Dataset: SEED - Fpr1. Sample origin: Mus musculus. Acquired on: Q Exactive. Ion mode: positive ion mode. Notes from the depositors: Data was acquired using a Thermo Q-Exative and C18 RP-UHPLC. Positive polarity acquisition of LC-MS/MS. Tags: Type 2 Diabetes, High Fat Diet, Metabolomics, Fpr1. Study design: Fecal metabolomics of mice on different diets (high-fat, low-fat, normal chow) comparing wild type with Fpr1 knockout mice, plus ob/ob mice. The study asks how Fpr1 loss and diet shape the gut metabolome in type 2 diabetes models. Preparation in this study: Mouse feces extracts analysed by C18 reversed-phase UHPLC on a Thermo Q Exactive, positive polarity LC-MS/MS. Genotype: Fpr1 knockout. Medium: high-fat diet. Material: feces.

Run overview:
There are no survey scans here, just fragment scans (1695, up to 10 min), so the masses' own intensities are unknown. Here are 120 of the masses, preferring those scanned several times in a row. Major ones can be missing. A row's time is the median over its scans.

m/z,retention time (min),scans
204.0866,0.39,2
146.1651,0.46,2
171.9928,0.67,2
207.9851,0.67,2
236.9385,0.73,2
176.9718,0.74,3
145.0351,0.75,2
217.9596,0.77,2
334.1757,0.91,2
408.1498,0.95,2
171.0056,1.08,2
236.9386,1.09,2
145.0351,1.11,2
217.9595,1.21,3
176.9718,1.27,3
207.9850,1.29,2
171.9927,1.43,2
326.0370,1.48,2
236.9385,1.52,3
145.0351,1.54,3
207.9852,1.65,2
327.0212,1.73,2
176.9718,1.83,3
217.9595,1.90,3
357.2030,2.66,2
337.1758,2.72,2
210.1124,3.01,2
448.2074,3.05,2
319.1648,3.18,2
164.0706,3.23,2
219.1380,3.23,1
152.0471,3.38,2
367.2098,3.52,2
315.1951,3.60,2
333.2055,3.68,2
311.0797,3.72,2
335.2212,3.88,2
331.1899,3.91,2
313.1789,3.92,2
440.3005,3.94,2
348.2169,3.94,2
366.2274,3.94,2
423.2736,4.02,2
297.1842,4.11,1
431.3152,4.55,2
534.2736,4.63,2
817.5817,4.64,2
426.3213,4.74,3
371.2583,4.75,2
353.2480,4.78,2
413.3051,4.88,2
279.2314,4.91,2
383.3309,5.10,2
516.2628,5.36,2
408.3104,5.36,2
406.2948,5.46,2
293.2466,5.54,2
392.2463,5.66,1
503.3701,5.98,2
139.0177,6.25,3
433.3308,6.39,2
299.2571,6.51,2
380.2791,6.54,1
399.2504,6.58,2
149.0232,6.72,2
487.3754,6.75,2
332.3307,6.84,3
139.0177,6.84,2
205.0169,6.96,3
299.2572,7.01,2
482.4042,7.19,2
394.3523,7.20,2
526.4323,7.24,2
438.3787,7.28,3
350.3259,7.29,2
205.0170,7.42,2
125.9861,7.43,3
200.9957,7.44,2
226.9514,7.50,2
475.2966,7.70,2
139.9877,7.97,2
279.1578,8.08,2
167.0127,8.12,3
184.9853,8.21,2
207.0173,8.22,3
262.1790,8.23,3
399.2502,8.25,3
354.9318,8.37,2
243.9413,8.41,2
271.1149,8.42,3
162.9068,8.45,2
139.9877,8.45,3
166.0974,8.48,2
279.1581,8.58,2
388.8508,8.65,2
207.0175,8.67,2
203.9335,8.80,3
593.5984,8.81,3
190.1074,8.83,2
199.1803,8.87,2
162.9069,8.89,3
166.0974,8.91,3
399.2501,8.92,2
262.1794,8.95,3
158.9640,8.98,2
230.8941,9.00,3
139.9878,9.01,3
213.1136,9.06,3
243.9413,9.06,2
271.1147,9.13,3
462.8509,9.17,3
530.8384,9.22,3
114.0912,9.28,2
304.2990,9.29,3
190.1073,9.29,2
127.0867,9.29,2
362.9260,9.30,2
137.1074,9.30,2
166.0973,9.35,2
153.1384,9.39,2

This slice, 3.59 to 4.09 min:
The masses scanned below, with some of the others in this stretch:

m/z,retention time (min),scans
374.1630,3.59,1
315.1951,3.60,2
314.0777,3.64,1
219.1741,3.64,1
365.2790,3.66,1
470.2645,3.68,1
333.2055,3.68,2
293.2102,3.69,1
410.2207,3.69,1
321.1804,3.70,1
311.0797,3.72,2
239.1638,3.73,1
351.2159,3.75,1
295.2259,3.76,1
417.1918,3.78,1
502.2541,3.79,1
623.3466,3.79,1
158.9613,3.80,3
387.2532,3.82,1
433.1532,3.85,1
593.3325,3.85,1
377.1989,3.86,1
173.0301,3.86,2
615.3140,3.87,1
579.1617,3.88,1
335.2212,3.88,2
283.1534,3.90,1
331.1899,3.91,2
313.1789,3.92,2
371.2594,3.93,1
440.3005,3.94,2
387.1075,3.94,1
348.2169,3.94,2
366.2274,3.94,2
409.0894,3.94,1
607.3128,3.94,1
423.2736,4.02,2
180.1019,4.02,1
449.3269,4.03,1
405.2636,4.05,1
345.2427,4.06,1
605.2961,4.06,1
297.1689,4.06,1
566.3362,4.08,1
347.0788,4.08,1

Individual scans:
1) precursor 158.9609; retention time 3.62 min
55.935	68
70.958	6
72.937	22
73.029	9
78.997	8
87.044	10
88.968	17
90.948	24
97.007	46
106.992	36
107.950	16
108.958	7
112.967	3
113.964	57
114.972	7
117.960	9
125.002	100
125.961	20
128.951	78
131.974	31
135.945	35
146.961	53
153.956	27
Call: Likely inorganic or metal-containing ion. Confidence 0.80.

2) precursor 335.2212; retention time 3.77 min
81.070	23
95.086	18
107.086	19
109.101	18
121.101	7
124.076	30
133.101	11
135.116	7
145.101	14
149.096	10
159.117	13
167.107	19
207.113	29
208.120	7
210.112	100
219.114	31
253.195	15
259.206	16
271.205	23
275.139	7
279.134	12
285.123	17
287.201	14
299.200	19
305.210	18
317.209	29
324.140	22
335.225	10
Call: Likely formula C20H30O4 ([M+H]+, ion C20H31O4+).

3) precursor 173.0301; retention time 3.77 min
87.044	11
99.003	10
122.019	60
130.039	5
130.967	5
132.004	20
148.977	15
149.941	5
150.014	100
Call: No confident match or formula.

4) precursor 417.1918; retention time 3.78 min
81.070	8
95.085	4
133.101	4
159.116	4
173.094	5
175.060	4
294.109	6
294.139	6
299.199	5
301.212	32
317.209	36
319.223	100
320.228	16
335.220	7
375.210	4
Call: Best ion formula, uncertain: C18H34NaO7S+. Confidence 0.66.
Structure candidates for C18H34O7S [M+Na]+, most likely first: 8-(3-octyloxiran-2-yl)-8-sulfooctaneperoxoic acid, CCCCCCCCC1OC1C(CCCCCCC(=O)OO)S(=O)(=O)O 0.08; 9-(3-heptyloxiran-2-yl)-9-sulfononaneperoxoic acid, CCCCCCCC1OC1C(CCCCCCCC(=O)OO)S(=O)(=O)O 0.07; 10-hydroxy-11-(3-pentyloxiran-2-yl)-9-sulfoundecanoic acid, CCCCCC1OC1CC(O)C(CCCCCCCC(=O)O)S(=O)(=O)O 0.06; none of these 0.79
Annotated peaks: 335.220 C18H32NaO4+ loss of H2O3S; 319.223 C18H32NaO3+ loss of H2O4S; 175.060 C7H11O5+; 159.116 C12H15+; 133.101 C10H13+; 95.085 C7H11+; 81.070 C6H9+

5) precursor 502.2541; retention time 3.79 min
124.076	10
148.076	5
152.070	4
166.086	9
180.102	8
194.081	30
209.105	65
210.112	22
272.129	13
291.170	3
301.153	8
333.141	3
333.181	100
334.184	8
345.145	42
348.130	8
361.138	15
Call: Best ion formula, uncertain: C26H36N3O7+. Another ion of the same compound would help confirm this. Confidence 0.52.
Annotated peaks: 345.145 C18H21N2O5+ loss of C8H15NO2; 333.181 C18H25N2O4+ loss of C8H11NO3; 272.129 C16H18NO3+; 210.112 C11H16NO3+; 209.105 C11H15NO3+•; 194.081 C10H12NO3+; 180.102 C10H14NO2+; 166.086 C9H12NO2+; 148.076 C9H10NO+; 124.076 C7H10NO+

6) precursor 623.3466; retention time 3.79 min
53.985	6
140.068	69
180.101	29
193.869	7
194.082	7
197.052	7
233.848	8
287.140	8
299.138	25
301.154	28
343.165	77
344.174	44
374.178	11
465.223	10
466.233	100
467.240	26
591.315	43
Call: Best ion formula, uncertain: C34H47N4O7+. A better scan would help confirm this. Confidence 0.70.
Annotated peaks: 466.233 C26H32N3O5+ loss of C8H15NO2; 374.178 C15H26N4O7+•; 344.174 C19H24N2O4+•; 343.165 C19H23N2O4+; 301.154 C17H21N2O3+; 287.140 C16H19N2O3+; 180.101 C10H14NO2+

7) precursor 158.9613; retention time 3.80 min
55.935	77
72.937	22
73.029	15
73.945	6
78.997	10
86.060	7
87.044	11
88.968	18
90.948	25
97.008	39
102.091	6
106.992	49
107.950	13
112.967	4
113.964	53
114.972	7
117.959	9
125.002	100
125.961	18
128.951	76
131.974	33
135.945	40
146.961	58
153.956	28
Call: Likely salt cluster ion. Confidence 0.80.

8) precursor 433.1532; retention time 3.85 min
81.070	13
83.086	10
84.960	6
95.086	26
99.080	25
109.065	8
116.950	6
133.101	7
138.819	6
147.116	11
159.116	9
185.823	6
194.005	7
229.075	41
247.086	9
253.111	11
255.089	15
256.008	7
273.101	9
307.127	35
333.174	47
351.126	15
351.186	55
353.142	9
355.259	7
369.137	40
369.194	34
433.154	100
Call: Precursor loses CH2O2 + H2O to 369.137. Low-mass fragments fit 159.116 C12H15+, 147.116 C11H15+, 133.101 C10H13+, 109.065 C7H9O+, 99.080 C6H11O+, 95.086 C7H11+, 83.086 C6H11+, 81.070 C6H9+.

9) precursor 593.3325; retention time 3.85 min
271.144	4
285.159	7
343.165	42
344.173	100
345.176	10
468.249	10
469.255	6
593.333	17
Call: Likely formula C33H44N4O6 ([M+H]+, ion C33H45N4O6+). Confidence 0.74. Likely class: Tetrapyrroles and derivatives.
Structure candidates for C33H44N4O6 [M+H]+, most likely first: CCC1=C(C)C(Cc2[nH]c(C=C3N=C(CC4NC(=O)C(C)C4CC)C(C)=C3CCC(=O)O)c(CCC(=O)O)c2C)NC1=O (in silico) 0.16; none of these 0.84
Annotated peaks: 593.333 C33H45N4O6+ precursor; 468.249 C26H34N3O5+ loss of C7H11NO; 344.173 C19H24N2O4+•; 343.165 C19H23N2O4+; 285.159 C17H21N2O2+

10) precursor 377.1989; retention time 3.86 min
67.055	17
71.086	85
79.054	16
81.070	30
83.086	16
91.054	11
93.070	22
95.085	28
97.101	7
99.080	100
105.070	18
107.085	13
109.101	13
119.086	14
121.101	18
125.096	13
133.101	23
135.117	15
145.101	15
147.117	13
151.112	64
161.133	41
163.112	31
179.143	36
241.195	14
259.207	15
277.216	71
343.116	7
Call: Low-mass fragments fit 163.112 C11H15O+, 161.133 C12H17+, 151.112 C10H15O+, 147.117 C11H15+, 145.101 C11H13+, 135.117 C10H15+, 133.101 C10H13+, 125.096 C8H13O+, 121.101 C9H13+, 119.086 C9H11+, 109.101 C8H13+, 107.085 C8H11+, 105.070 C8H9+, 99.080 C6H11O+, 97.101 C7H13+, 95.085 C7H11+, 93.070 C7H9+, 91.054 C7H7+, 83.086 C6H11+, 81.070 C6H9+, 79.054 C6H7+, 71.086 C5H11+, 67.055 C5H7+. Candidate ion formulas, none certain: C20H30N2O3P+ 0.15.

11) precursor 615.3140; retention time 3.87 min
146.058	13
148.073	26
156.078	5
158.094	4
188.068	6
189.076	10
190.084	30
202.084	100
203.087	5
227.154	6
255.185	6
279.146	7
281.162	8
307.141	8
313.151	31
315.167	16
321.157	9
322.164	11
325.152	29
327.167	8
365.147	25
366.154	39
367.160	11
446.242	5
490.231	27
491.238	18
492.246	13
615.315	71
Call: Comes out with scan 9, and together they fit one molecule, C33H44N4O6, as [M+H]+ there and [M+Na]+ here. [M+Na]+ of C33H44N4O6; best candidate, uncertain: Urobilinogen, CCC1=C(C)C(Cc2[nH]c(Cc3[nH]c(CC4NC(=O)C(C)=C4CC)c(C)c3CCC(=O)O)c(CCC(=O)O)c2C)NC1=O. Confidence 0.64. Likely class: Tetrapyrroles and derivatives.
Structure candidates for C33H44N4O6 [M+Na]+, most likely first: Urobilinogen, CCC1=C(C)C(Cc2[nH]c(Cc3[nH]c(CC4NC(=O)C(C)=C4CC)c(C)c3CCC(=O)O)c(CCC(=O)O)c2C)NC1=O 0.64; CCC1=C(C)C(Cc2[nH]c(Cc3[nH]c(CC4NC(=O)C(CC)=C4C)c(C)c3CCC(=O)O)c(CCC(=O)O)c2C)NC1=O 0.04; none of these 0.32
Annotated peaks: 615.315 C33H44N4NaO6+ precursor; 492.246 C26H35N3NaO5+ loss of C7H9NO; 491.238 C26H34N3NaO5+•; 490.231 C26H33N3NaO5+ loss of C7H11NO; 365.147 C19H22N2NaO4+; 322.164 C17H24NO5+; 321.157 C18H22N2NaO2+; 279.146 C16H20N2NaO+; 255.185 C17H23N2+; 227.154 C15H19N2+; 202.084 C10H13NNaO2+; 190.084 C9H13NNaO2+; 188.068 C9H11NNaO2+; 158.094 C9H13NNa+; 156.078 C9H11NNa+; 148.073 C7H11NNaO+; 146.058 C7H9NNaO+

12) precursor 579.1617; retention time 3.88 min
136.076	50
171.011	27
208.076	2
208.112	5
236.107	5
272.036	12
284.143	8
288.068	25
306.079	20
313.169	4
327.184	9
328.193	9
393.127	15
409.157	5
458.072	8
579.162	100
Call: The ion is C30H31N2O6S2+. Confidence 0.93. Likely class: Benzene and substituted derivatives.
Annotated peaks: 579.162 C30H31N2O6S2+ precursor; 458.072 C22H20NO6S2+ loss of C8H11N; 409.157 C23H25N2O3S+ loss of C7H6O3S; 393.127 C22H21N2O3S+ loss of C8H10O3S; 328.193 C23H24N2+•; 327.184 C23H23N2+; 313.169 C22H21N2+; 306.079 C15H16NO4S+; 288.068 C15H14NO3S+; 284.143 C21H18N+; 236.107 C16H14NO+; 208.112 C15H14N+; 171.011 C7H7O3S+; 136.076 C8H10NO+

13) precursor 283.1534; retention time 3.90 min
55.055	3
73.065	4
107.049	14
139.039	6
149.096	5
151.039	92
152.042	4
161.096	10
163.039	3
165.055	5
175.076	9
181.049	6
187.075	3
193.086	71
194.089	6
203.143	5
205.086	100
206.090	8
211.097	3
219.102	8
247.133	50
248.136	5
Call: Likely formula C15H22O5 ([M+H]+, ion C15H23O5+). Confidence 0.88.
Annotated peaks: 247.133 C15H19O3+ loss of 2 H2O; 219.102 C13H15O3+; 205.086 C12H13O3+; 203.143 C14H19O+ loss of CH4O4; 193.086 C11H13O3+ loss of C4H10O2; 181.049 C9H9O4+ loss of C6H14O; 165.055 C9H9O3+ loss of C6H14O2; 161.096 C11H13O+ loss of C4H10O4; 151.039 C8H7O3+ loss of C7H16O2; 149.096 C10H13O+ loss of C5H10O4; 139.039 C7H7O3+ loss of C8H16O2; 107.049 C7H7O+ loss of C8H16O4

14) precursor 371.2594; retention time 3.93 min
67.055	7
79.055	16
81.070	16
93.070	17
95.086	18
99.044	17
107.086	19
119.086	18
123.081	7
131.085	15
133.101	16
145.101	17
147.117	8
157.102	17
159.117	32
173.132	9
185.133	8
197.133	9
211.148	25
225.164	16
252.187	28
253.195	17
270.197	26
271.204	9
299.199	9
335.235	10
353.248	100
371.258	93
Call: Best ion formula, uncertain: C24H35O3+. A better scan would help confirm this. Confidence 0.84.
Annotated peaks: 371.258 C24H35O3+ precursor; 353.248 C24H33O2+ loss of H2O; 270.197 C19H26O+•; 253.195 C19H25+ loss of C5H10O3; 252.187 C19H24+•; 225.164 C17H21+ loss of C7H14O3; 211.148 C16H19+ loss of C8H16O3; 197.133 C15H17+ loss of C9H18O3; 185.133 C14H17+ loss of C10H18O3; 173.132 C13H17+ loss of C11H18O3; 159.117 C12H15+; 157.102 C12H13+; 147.117 C11H15+; 145.101 C11H13+; 133.101 C10H13+; 131.085 C10H11+; 123.081 C8H11O+; 119.086 C9H11+; 107.086 C8H11+; 99.044 C5H7O2+; 95.086 C7H11+; 93.070 C7H9+; 81.070 C6H9+; 79.055 C6H7+; 67.055 C5H7+

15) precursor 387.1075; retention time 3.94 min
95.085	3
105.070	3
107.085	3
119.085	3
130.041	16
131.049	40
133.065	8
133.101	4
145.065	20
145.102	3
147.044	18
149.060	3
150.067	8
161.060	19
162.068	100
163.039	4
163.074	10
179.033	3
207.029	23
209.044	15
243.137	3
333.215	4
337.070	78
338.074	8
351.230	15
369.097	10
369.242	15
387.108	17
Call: Cleomiscosin A, C20H18O8, [M+H]+, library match (level 2). SMILES COc1cc(C2Oc3c(OC)cc4ccc(=O)oc4c3OC2CO)ccc1O. Class: Coumarinolignans.
Annotated peaks: 387.108 C20H19O8+ precursor; 369.097 C20H17O7+ loss of H2O; 337.070 C19H13O6+; 209.044 C10H9O5+ loss of C10H10O3; 207.029 C10H7O5+ loss of C10H12O3; 179.033 C9H7O4+; 163.039 C9H7O3+; 162.068 C10H10O2+•; 161.060 C10H9O2+; 149.060 C9H9O2+; 147.044 C9H7O2+; 145.065 C10H9O+; 133.065 C9H9O+; 131.049 C9H7O+; 130.041 C9H6O+•; 105.070 C8H9+

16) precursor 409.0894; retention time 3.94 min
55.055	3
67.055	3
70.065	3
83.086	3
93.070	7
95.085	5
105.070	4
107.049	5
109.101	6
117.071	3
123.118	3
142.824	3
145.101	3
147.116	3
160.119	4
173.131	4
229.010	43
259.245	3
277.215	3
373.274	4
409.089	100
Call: Comes out with scan 15, and together they fit one molecule, C20H18O8, as [M+H]+ there and [M+Na]+ here. So this ion is probably C20H18NaO8+.
Structure candidates for C20H18O8 [M+Na]+, most likely first: Cleomiscosin A, COc1cc(C2Oc3c(OC)cc4ccc(=O)oc4c3OC2CO)ccc1O 0.13; Cc1ccccc1OOCC(O)COc1cccc2oc(C(=O)O)cc(=O)c12 0.06; Cleomiscosin B, COc1cc(C2Oc3c(c(OC)cc4ccc(=O)oc34)OC2CO)ccc1O 0.06; none of these 0.75
Annotated peaks: 409.089 C20H18NaO8+ precursor; 229.010 C10H6NaO5+ loss of C10H12O3; 145.101 C11H13+; 117.071 C9H9+; 109.101 C8H13+; 107.049 C7H7O+; 105.070 C8H9+; 95.085 C7H11+; 93.070 C7H9+; 83.086 C6H11+; 67.055 C5H7+; 55.055 C4H7+

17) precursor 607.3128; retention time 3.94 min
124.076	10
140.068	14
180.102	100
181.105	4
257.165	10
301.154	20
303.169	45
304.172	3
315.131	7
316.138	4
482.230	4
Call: Likely formula C33H42N4O7 ([M+H]+, ion C33H43N4O7+). Confidence 0.71.
Annotated peaks: 303.169 C17H23N2O3+; 301.154 C17H21N2O3+; 257.165 C16H21N2O+; 180.102 C10H14NO2+; 124.076 C7H10NO+

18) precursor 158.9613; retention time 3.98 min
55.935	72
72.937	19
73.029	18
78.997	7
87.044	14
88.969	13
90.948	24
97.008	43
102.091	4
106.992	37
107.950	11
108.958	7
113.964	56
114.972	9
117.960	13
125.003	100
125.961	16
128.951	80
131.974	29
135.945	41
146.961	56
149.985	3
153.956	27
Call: Likely salt cluster ion. Confidence 0.80.

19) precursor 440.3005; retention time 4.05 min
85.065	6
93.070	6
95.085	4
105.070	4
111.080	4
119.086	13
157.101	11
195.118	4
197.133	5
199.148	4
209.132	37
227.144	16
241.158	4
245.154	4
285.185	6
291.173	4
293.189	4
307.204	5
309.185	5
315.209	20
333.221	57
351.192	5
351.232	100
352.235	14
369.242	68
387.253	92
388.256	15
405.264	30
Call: Likely formula C24H38O6 ([M+NH4]+, ion C24H42NO6+). Confidence 0.89. Likely class: Steroids and steroid derivatives.
Structure candidates for C24H38O6 [M+NH4]+, most likely first: CC(CCC(=O)O)C1CCC2C3C(=O)C(O)C4CC(O)CCC4(C)C3CC(O)C12C 0.15; CC(CCC(=O)O)C1CCC2C3C(O)CC4CC(O)CCC4(C)C3C(=O)C(O)C12C 0.11; CC(CCC(=O)O)C1CCC2C3C(O)CC4CC(=O)C(O)CC4(C)C3CC(O)C12C 0.05; none of these 0.69
Annotated peaks: 405.264 C24H37O5+ loss of H2O + NH3; 387.253 C24H35O4+ loss of 2 H2O + NH3; 369.242 C24H33O3+; 351.232 C24H31O2+; 309.185 C21H25O2+; 307.204 C22H27O+; 227.144 C16H19O+; 209.132 C16H17+; 197.133 C15H17+; 195.118 C15H15+; 157.101 C12H13+; 119.086 C9H11+; 111.080 C7H11O+; 105.070 C8H9+; 93.070 C7H9+; 85.065 C5H9O+

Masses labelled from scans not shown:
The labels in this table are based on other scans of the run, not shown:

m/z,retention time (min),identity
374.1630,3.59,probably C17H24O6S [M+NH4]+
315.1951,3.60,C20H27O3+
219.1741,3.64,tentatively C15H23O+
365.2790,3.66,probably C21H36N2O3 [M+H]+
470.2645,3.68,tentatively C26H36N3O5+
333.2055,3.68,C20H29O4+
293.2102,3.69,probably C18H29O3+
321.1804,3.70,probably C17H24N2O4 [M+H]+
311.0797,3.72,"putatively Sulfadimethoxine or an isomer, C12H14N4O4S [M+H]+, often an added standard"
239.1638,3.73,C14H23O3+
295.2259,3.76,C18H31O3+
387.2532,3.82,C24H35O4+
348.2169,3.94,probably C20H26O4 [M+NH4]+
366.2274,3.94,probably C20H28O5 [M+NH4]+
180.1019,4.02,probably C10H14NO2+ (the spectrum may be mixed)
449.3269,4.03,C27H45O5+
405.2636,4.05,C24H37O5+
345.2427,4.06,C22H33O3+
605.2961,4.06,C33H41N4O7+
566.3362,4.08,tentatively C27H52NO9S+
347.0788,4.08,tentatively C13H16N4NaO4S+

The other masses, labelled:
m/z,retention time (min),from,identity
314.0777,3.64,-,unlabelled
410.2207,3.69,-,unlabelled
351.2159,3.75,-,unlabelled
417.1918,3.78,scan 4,tentatively C18H34NaO7S+
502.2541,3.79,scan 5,tentatively C26H36N3O7+
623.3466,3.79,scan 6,tentatively C34H47N4O7+
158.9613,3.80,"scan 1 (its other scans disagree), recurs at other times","probably an inorganic or metal-containing ion (perhaps background, or a peak's tail)"
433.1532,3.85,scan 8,unlabelled
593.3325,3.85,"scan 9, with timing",probably [M+H]+ of the molecule that gives 615.3140 (tentatively Urobilinogen)
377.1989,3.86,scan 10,unlabelled
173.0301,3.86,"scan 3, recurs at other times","unlabelled (perhaps background, or a peak's tail)"
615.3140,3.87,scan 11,"tentatively Urobilinogen, C33H44N4O6 [M+Na]+"
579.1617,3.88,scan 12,C30H31N2O6S2+
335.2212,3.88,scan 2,probably C20H30O4 [M+H]+
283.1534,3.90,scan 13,probably C15H22O5 [M+H]+
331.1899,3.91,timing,probably [M+H-H2O]+ of the molecule that gives 366.2274 (C20H28O5)
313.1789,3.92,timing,probably [M+H-2H2O]+ of the molecule that gives 366.2274 (C20H28O5)
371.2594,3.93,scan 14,tentatively C24H35O3+
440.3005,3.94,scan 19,probably C24H38O6 [M+NH4]+
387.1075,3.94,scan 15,"putatively Cleomiscosin A, C20H18O8 [M+H]+"
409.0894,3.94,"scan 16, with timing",probably [M+Na]+ of the molecule that gives 387.1075 (putatively Cleomiscosin A)
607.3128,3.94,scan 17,probably C33H42N4O7 [M+H]+
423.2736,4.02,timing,probably [M+H]+ of the molecule that gives 440.3005 (C24H38O6)
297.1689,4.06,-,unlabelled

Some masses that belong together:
- At 3.87 min, 2 masses probably come from one molecule, tentatively Urobilinogen (C33H44N4O6): 615.3140 [M+Na]+ and 593.3325 [M+H]+.
- At 3.94 min, 2 masses probably come from one molecule, C24H38O6: 440.3005 [M+NH4]+ and 423.2736 [M+H]+.
- At 3.94 min, 2 masses probably come from one molecule, putatively Cleomiscosin A (C20H18O8): 387.1075 [M+H]+ and 409.0894 [M+Na]+.
- At 3.94 min, 3 masses probably come from one molecule, C20H28O5: 366.2274 [M+NH4]+, 331.1899 [M+H-H2O]+ and 313.1789 [M+H-2H2O]+.